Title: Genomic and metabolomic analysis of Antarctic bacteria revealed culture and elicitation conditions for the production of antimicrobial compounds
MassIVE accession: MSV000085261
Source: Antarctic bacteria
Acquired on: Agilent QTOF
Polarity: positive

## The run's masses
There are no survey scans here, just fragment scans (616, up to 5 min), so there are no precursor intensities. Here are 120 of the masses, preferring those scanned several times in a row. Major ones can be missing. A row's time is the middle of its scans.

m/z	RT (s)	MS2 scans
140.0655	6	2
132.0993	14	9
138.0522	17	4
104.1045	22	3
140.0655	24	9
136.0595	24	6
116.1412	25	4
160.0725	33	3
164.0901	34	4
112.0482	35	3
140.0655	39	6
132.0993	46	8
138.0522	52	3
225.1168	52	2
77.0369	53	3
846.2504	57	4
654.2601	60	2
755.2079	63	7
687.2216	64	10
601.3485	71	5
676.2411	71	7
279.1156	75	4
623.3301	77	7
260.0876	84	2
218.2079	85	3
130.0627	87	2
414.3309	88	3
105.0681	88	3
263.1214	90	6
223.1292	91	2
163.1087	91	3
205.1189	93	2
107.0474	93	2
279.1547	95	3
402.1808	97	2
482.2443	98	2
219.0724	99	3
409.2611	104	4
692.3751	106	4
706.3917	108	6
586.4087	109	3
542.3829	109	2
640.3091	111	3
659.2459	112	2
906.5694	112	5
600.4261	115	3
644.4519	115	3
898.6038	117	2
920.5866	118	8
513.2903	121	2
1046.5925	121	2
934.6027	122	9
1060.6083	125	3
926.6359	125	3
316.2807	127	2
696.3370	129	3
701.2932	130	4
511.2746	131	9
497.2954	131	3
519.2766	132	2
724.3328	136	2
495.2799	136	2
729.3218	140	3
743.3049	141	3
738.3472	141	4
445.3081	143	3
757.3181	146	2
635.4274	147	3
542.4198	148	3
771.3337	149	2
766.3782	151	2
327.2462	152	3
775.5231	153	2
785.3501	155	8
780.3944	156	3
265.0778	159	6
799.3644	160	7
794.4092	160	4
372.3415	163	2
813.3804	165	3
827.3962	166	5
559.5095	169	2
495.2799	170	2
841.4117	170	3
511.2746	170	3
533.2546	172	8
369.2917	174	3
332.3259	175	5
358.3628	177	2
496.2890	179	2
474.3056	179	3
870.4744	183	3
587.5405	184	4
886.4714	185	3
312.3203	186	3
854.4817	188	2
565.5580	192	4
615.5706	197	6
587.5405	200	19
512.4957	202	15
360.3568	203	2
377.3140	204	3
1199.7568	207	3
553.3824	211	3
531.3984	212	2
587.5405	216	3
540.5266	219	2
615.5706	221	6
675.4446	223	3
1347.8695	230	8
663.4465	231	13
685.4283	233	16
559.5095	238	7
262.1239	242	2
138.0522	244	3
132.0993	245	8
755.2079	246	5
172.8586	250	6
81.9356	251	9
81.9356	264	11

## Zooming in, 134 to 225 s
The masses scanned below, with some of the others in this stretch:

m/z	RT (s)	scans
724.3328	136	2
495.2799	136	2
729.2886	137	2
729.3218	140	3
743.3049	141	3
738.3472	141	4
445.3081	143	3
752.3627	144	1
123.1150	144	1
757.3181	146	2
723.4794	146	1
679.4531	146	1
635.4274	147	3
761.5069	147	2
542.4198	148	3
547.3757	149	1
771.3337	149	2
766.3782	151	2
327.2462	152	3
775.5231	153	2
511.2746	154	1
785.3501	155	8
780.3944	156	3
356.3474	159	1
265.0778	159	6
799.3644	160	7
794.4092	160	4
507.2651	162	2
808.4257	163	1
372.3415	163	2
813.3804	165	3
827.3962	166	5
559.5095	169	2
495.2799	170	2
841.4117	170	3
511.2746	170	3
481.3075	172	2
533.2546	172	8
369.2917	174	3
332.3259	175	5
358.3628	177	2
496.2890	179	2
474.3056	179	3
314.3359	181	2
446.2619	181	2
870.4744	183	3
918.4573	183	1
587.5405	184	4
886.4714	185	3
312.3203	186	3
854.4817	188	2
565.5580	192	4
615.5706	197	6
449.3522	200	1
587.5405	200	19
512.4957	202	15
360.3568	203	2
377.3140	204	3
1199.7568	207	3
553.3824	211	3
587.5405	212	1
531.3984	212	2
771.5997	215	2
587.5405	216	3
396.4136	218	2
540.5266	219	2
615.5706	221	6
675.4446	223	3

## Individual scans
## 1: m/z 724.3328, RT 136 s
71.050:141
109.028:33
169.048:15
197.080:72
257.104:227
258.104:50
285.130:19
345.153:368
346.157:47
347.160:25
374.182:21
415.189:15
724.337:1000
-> The ion is C32H54NO17+. A better scan would help confirm this. (p = 0.91).
Peak assignments: 71.050: C4H7O+ | 109.028: C6H5O2+ | 169.048: C8H9O4+ | 197.080: C10H13O4+ | 285.130: C14H21O6+ | 345.153: C16H25O8+ | 374.182: C17H28NO8+ | 724.337: C32H54NO17+ (precursor)

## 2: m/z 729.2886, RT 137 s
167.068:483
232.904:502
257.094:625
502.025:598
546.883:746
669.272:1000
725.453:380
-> The ion is C32H50NaO17+. This ion alone may not settle the call.

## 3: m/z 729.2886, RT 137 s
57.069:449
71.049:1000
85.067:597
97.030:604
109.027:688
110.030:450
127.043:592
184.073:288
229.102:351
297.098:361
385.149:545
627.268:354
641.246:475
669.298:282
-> Ion C32H50NaO17+, likely [M+Na]+ of C32H50O17; structure open. This ion alone may not settle the call. (p = 0.75).
Peak assignments: 57.069: C4H9+ | 71.049: C4H7O+ | 97.030: C5H5O2+ | 109.027: C6H5O2+ | 297.098: C14H17O7+ | 627.268: C30H43O14+

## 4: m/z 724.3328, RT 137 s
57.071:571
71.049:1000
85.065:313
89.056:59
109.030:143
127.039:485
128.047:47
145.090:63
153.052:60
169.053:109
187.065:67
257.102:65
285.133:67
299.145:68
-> Comes out with scan 3, and together they fit one molecule, C32H50O17, as [M+Na]+ there and [M+NH4]+ here. The ion is then C32H54NO17+.
Peak assignments: 57.071: C4H9+ | 71.049: C4H7O+ | 85.065: C5H9O+ | 109.030: C6H5O2+ | 127.039: C6H7O3+ | 257.102: C12H17O6+ | 285.133: C14H21O6+ | 299.145: C22H19O+

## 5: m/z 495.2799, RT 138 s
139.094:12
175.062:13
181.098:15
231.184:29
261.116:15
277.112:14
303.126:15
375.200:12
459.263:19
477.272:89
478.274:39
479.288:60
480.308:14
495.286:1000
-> Mass differences fit H2O to 477.272, 2 H2O to 459.263. Ranked ion formulas (unconfirmed): C24H39N4O7+, score 0.48. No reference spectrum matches.

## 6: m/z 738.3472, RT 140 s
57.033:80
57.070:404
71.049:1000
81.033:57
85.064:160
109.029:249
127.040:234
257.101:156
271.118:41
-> By mass alone: 57.070 C4H9+, 57.033 C3H5O+. Ranked ion formulas (unconfirmed): C40H52NO12+, score 0.17; C33H56NO17+, score 0.13. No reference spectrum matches.

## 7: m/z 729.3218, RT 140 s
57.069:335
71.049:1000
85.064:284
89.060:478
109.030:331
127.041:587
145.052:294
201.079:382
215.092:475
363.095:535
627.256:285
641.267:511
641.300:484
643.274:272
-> By mass alone: 89.060 C4H9O2+, 57.069 C4H9+. Often a marker: 89.060 (polyethylene glycol unit); isomers are possible. No formula scored well. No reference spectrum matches.

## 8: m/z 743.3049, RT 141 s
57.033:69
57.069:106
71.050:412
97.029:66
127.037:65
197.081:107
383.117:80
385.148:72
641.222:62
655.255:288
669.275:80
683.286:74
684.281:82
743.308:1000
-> Mass differences fit C2H4O2 to 683.286. By mass alone: 57.069 C4H9+, 57.033 C3H5O+. No formula scored well. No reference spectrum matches.

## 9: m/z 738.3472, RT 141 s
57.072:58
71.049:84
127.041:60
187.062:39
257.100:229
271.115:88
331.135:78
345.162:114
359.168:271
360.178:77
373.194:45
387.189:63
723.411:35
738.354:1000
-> Ranked ion formulas (unconfirmed): C40H52NO12+, score 0.10; C33H56NO17+, score 0.09. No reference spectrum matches.

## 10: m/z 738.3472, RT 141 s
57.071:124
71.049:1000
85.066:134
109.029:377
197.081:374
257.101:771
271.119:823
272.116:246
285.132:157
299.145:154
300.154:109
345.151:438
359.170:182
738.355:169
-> By mass alone: 85.066 C5H9O+, 57.071 C4H9+. No formula scored well. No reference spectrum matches.

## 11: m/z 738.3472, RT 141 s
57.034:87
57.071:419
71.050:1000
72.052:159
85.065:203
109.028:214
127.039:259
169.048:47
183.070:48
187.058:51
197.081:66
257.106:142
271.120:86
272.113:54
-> By mass alone: 71.050 C4H7O+, 57.071 C4H9+, 57.034 C3H5O+. No formula scored well. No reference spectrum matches.

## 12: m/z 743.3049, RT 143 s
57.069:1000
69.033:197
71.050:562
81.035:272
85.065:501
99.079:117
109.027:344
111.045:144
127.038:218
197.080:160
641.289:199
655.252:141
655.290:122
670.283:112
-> By mass alone: 111.045 C6H7O2+, 81.035 C5H5O+, 57.069 C4H9+. Ranked ion formulas (unconfirmed): C42H47O12+, score 0.31. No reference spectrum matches.

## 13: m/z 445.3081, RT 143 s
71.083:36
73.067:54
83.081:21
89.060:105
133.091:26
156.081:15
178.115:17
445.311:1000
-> The ion is C22H46NaO7+. This ion alone may not settle the call.

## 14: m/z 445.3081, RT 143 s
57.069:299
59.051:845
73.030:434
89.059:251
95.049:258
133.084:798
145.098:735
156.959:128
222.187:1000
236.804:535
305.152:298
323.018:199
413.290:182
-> The ion is C22H46NaO7+. This ion alone may not settle the call.

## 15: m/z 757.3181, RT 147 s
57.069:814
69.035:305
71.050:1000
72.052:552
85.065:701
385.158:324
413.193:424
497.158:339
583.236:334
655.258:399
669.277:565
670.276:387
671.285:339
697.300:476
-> Mass differences fit C2H4O2 to 697.300. By mass alone: 57.069 C4H9+. Ranked ion formulas (unconfirmed): C43H49O12+, score 0.11. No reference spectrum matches.

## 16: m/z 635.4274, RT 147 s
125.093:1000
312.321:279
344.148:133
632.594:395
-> Best ion formula, uncertain: C31H64NaO11+. This ion alone may not settle the call. (p = 0.64).
Peak assignments: 125.093: C6H14NaO+

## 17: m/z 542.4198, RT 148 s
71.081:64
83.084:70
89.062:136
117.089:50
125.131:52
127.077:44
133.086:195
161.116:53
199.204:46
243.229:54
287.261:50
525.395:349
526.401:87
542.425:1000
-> Ion C27H60NO9+, likely [M+NH4]+ of C27H56O9; structure open. A better scan would help confirm this. (p = 0.79).
Peak assignments: 125.131: C9H17+ | 133.086: C6H13O3+ | 161.116: C8H17O3+ | 199.204: C13H27O+ | 525.395: C27H57O9+ | 542.425: C27H60NO9+ (precursor)
Chance of each structure for C27H56O9 [M+NH4]+: CCCCCCCCCCCOCCOCCOCCOCCOCCOCCOCCOCCO 31% | CCCCCCCCCCCCOCOCCOCCOCCOCCOCCOCCOCCO 12% | something else 57%

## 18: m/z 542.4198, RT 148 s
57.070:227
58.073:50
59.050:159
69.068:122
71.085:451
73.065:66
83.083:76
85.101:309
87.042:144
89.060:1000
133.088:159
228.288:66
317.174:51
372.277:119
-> [M+NH4]+ of C27H56O9; a weak lead is CCCCCCCCCCCOCCOCCOCCOCCOCCOCCOCCOCCO or something close to it. (p = 0.57). Likely class: Organooxygen compounds.
Peak assignments: 57.070: C4H9+ | 59.050: C3H7O+ | 71.085: C5H11+ | 73.065: C4H9O+ | 85.101: C6H13+ | 87.042: C4H7O2+ | 89.060: C4H9O2+

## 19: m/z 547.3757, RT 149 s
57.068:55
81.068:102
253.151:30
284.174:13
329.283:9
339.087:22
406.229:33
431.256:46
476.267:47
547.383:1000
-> Appears at about the same time as scan 18, and the two masses fit one molecule, C27H56O9, as [M+NH4]+ there and [M+Na]+ here. [M+Na]+ of C27H56O9; a weak lead is CCCCCCCCCCCOCCOCCOCCOCCOCCOCCOCCOCCO or something close to it. (p = 0.55). Likely class: Organooxygen compounds. This ion alone may not settle the call.
Peak assignments: 57.068: C4H9+ | 431.256: C20H40NaO8+ | 547.383: C27H56NaO9+ (precursor)

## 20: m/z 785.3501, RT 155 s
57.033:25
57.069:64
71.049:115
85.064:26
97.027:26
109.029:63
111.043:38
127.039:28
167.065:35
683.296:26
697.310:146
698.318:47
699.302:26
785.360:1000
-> By mass alone: 57.069 C4H9+, 57.033 C3H5O+. No formula scored well. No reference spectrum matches.

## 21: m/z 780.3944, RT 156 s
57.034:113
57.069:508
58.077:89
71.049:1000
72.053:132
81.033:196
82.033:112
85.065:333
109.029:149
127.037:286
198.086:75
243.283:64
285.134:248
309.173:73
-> By mass alone: 57.069 C4H9+, 57.034 C3H5O+. No formula scored well. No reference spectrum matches.

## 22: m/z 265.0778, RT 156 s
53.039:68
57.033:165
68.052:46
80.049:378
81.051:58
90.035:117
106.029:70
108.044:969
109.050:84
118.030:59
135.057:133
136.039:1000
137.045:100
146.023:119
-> By mass alone: 57.033 C3H5O+, 53.039 C4H5+. Ranked ion formulas (unconfirmed): C10H12F3N2O3+, score 0.16. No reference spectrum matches.

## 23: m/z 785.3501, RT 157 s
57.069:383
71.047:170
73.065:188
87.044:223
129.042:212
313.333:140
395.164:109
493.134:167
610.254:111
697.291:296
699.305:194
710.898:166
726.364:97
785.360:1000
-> By mass alone: 87.044 C4H7O2+, 57.069 C4H9+. No formula scored well. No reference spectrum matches.

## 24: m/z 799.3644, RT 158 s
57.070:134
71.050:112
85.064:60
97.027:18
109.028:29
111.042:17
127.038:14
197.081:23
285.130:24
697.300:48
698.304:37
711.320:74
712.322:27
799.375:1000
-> By mass alone: 57.070 C4H9+. No formula scored well. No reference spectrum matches.

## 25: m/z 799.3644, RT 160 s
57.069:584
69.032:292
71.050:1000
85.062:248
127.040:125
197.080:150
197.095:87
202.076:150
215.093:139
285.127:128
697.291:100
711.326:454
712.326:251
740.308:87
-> By mass alone: 71.050 C4H7O+, 57.069 C4H9+. No formula scored well. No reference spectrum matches.

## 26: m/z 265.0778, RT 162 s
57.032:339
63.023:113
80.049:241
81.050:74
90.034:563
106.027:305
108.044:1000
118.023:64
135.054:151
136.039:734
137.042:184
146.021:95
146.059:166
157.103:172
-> By mass alone: 90.034 C6H4N+, 80.049 C5H6N+, 63.023 C5H3+, 57.032 C3H5O+. Ranked ion formulas (unconfirmed): C10H12F3N2O3+, score 0.25. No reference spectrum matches.

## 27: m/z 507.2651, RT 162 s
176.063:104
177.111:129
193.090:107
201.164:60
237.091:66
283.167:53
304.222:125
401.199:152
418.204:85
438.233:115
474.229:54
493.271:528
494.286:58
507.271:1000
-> Best ion formula, uncertain: C29H40NaO6+. A better scan would help confirm this.

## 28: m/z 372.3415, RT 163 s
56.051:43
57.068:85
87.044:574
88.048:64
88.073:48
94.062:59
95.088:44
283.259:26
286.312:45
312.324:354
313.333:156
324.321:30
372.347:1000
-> Best ion formula, uncertain: C22H46NO3+. (p = 0.77).
Peak assignments: 57.068: C4H9+ | 87.044: C4H7O2+ | 286.312: C18H40NO+ | 312.324: C20H42NO+ | 372.347: C22H46NO3+ (precursor)

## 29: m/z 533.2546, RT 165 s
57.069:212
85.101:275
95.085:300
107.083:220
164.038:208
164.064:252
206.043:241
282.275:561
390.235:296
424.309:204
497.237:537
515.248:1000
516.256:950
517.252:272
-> Tentatively CC(C)(O)c1ccc2c(c1)C(=CCCN1CCC(O)(c3ccc(Cl)cc3)C(C)(C)C1)c1cccnc1CO2 (C32H37ClN2O3, [M+H]+). (p = 0.67).
Peak assignments: 57.069: C4H9+ | 85.101: C6H13+ | 95.085: C7H11+ | 497.237: C32H34ClN2O+ | 515.248: C32H36ClN2O2+
Chance of each structure for C32H37ClN2O3 [M+H]+: CC(C)(O)c1ccc2c(c1)C(=CCCN1CCC(O)(c3ccc(Cl)cc3)C(C)(C)C1)c1cccnc1CO2 67% | something else 33%

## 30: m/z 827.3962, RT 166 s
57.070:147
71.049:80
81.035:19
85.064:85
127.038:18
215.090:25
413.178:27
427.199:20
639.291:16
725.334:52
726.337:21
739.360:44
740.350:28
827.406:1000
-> By mass alone: 81.035 C5H5O+, 57.070 C4H9+. No formula scored well. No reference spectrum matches.

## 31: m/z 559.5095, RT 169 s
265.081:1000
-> Best ion formula, uncertain: C34H68N2NaO2+. This ion alone may not settle the call. Some main peaks are unassigned, so the spectrum may be mixed.

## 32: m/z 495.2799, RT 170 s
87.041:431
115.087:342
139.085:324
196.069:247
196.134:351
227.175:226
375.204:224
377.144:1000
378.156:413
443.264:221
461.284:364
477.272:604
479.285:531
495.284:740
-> Mass differences fit H2O to 477.272. By mass alone: 115.087 C5H11N2O+. Ranked ion formulas (unconfirmed): C24H39N4O7+, score 0.19. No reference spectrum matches.

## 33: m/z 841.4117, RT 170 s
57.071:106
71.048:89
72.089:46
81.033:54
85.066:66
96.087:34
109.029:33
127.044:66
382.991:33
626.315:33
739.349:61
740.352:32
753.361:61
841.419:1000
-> By mass alone: 85.066 C5H9O+, 57.071 C4H9+. No formula scored well. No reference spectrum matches.

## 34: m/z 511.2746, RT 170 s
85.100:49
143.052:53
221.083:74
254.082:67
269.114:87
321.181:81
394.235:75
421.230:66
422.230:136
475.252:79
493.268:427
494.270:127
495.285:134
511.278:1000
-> Mass differences fit H2O to 493.268, 2 H2O to 475.252. By mass alone: 85.100 C6H13+. No formula scored well. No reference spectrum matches.

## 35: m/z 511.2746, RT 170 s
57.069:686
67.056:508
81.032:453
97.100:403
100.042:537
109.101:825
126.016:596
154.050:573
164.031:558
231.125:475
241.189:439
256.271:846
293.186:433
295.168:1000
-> By mass alone: 109.101 C8H13+, 97.100 C7H13+, 57.069 C4H9+. No formula scored well. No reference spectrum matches.

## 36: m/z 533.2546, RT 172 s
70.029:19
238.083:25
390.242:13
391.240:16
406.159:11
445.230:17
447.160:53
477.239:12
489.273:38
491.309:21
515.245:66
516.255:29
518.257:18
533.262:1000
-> Mass differences fit H2O to 515.245. By mass alone: 70.029 C3H4NO+. No formula scored well. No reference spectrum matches.

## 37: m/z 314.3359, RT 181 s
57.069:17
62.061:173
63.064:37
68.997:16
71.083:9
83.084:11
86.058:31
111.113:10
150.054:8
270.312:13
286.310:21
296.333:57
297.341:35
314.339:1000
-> By mass alone: 83.084 C6H11+, 62.061 C2H8NO+, 57.069 C4H9+. No formula scored well. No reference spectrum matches.

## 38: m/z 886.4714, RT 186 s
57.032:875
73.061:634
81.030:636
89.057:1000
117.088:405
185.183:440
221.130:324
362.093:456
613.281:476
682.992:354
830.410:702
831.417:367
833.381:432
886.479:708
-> Mass differences fit C4H8 to 830.410. By mass alone: 57.032 C3H5O+. No formula scored well. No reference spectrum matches.

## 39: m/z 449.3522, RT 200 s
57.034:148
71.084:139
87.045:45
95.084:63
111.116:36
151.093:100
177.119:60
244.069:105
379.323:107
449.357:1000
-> By mass alone: 111.116 C8H15+, 87.045 C4H7O2+, 71.084 C5H11+, 57.034 C3H5O+. No formula scored well. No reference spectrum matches.

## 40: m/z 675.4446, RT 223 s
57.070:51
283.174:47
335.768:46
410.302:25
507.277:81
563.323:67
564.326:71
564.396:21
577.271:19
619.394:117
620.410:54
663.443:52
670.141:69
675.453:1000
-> By mass alone: 57.070 C4H9+. Ranked ion formulas (unconfirmed): C39H63O9+, score 0.15. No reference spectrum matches.

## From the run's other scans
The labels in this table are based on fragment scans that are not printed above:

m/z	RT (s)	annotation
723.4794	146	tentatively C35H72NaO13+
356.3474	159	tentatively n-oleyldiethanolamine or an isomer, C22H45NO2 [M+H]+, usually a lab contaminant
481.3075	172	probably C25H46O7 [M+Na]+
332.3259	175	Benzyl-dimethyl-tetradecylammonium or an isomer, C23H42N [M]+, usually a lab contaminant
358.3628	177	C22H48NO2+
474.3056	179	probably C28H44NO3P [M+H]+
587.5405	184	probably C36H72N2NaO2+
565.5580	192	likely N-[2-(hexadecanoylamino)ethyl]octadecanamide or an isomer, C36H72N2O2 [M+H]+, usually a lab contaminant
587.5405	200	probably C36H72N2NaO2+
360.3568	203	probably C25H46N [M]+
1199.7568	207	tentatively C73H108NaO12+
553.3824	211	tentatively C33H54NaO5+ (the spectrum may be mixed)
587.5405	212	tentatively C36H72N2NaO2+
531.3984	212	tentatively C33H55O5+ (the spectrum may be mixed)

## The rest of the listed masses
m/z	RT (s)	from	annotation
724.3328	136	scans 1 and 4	probably C32H50O17 [M+NH4]+
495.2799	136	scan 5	not assigned
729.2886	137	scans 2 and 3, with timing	probably [M+Na]+ of the molecule that gives 724.3328 (C32H50O17)
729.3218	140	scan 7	not assigned
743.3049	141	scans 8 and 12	not assigned
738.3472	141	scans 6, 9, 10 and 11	not assigned
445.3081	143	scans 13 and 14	probably C22H46NaO7+
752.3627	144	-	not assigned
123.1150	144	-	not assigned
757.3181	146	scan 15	not assigned
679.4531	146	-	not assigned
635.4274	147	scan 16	tentatively C31H64NaO11+
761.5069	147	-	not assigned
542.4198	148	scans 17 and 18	tentatively CCCCCCCCCCCOCCOCCOCCOCCOCCOCCOCCOCCO or an isomer, C27H56O9 [M+NH4]+, usually a lab contaminant
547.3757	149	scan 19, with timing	probably [M+Na]+ of the molecule that gives 542.4198 (tentatively CCCCCCCCCCCOCCOCCOCCOCCOCCOCCOCCOCCO or an isomer), usually a lab contaminant
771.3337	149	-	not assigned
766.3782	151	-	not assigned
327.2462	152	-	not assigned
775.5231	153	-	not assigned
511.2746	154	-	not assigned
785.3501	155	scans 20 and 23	not assigned
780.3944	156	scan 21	not assigned
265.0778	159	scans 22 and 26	not assigned
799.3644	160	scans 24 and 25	not assigned
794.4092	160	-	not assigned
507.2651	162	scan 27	tentatively C29H40NaO6+
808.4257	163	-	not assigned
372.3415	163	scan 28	tentatively C22H46NO3+
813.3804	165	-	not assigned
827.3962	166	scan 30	not assigned
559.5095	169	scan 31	tentatively C34H68N2NaO2+ (the spectrum may be mixed)
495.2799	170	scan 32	not assigned
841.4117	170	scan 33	not assigned
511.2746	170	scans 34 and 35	not assigned
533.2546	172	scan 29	tentatively CC(C)(O)c1ccc2c(c1)C(=CCCN1CCC(O)(c3ccc(Cl)cc3)C(C)(C)C1)c1cccnc1CO2, C32H37ClN2O3 [M+H]+
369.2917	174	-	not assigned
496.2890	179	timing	probably [M+Na]+ of the molecule that gives 474.3056 (C28H44NO3P)
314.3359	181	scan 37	not assigned
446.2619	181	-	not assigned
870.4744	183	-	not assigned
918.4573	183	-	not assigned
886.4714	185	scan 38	not assigned
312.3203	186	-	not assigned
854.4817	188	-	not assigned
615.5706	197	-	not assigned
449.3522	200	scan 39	not assigned
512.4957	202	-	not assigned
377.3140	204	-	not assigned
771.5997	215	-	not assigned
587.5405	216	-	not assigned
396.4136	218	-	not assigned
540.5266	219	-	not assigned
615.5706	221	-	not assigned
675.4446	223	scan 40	not assigned

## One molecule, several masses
- At 136 s, 2 masses probably come from one molecule, C32H50O17: 724.3328 [M+NH4]+ and 729.2886 [M+Na]+.
- At 148 s, 2 masses probably come from one molecule, tentatively CCCCCCCCCCCOCCOCCOCCOCCOCCOCCOCCOCCO or an isomer (C27H56O9), usually a lab contaminant: 542.4198 [M+NH4]+ and 547.3757 [M+Na]+.
- At 179 s, 2 masses probably come from one molecule, C28H44NO3P: 474.3056 [M+H]+ and 496.2890 [M+Na]+.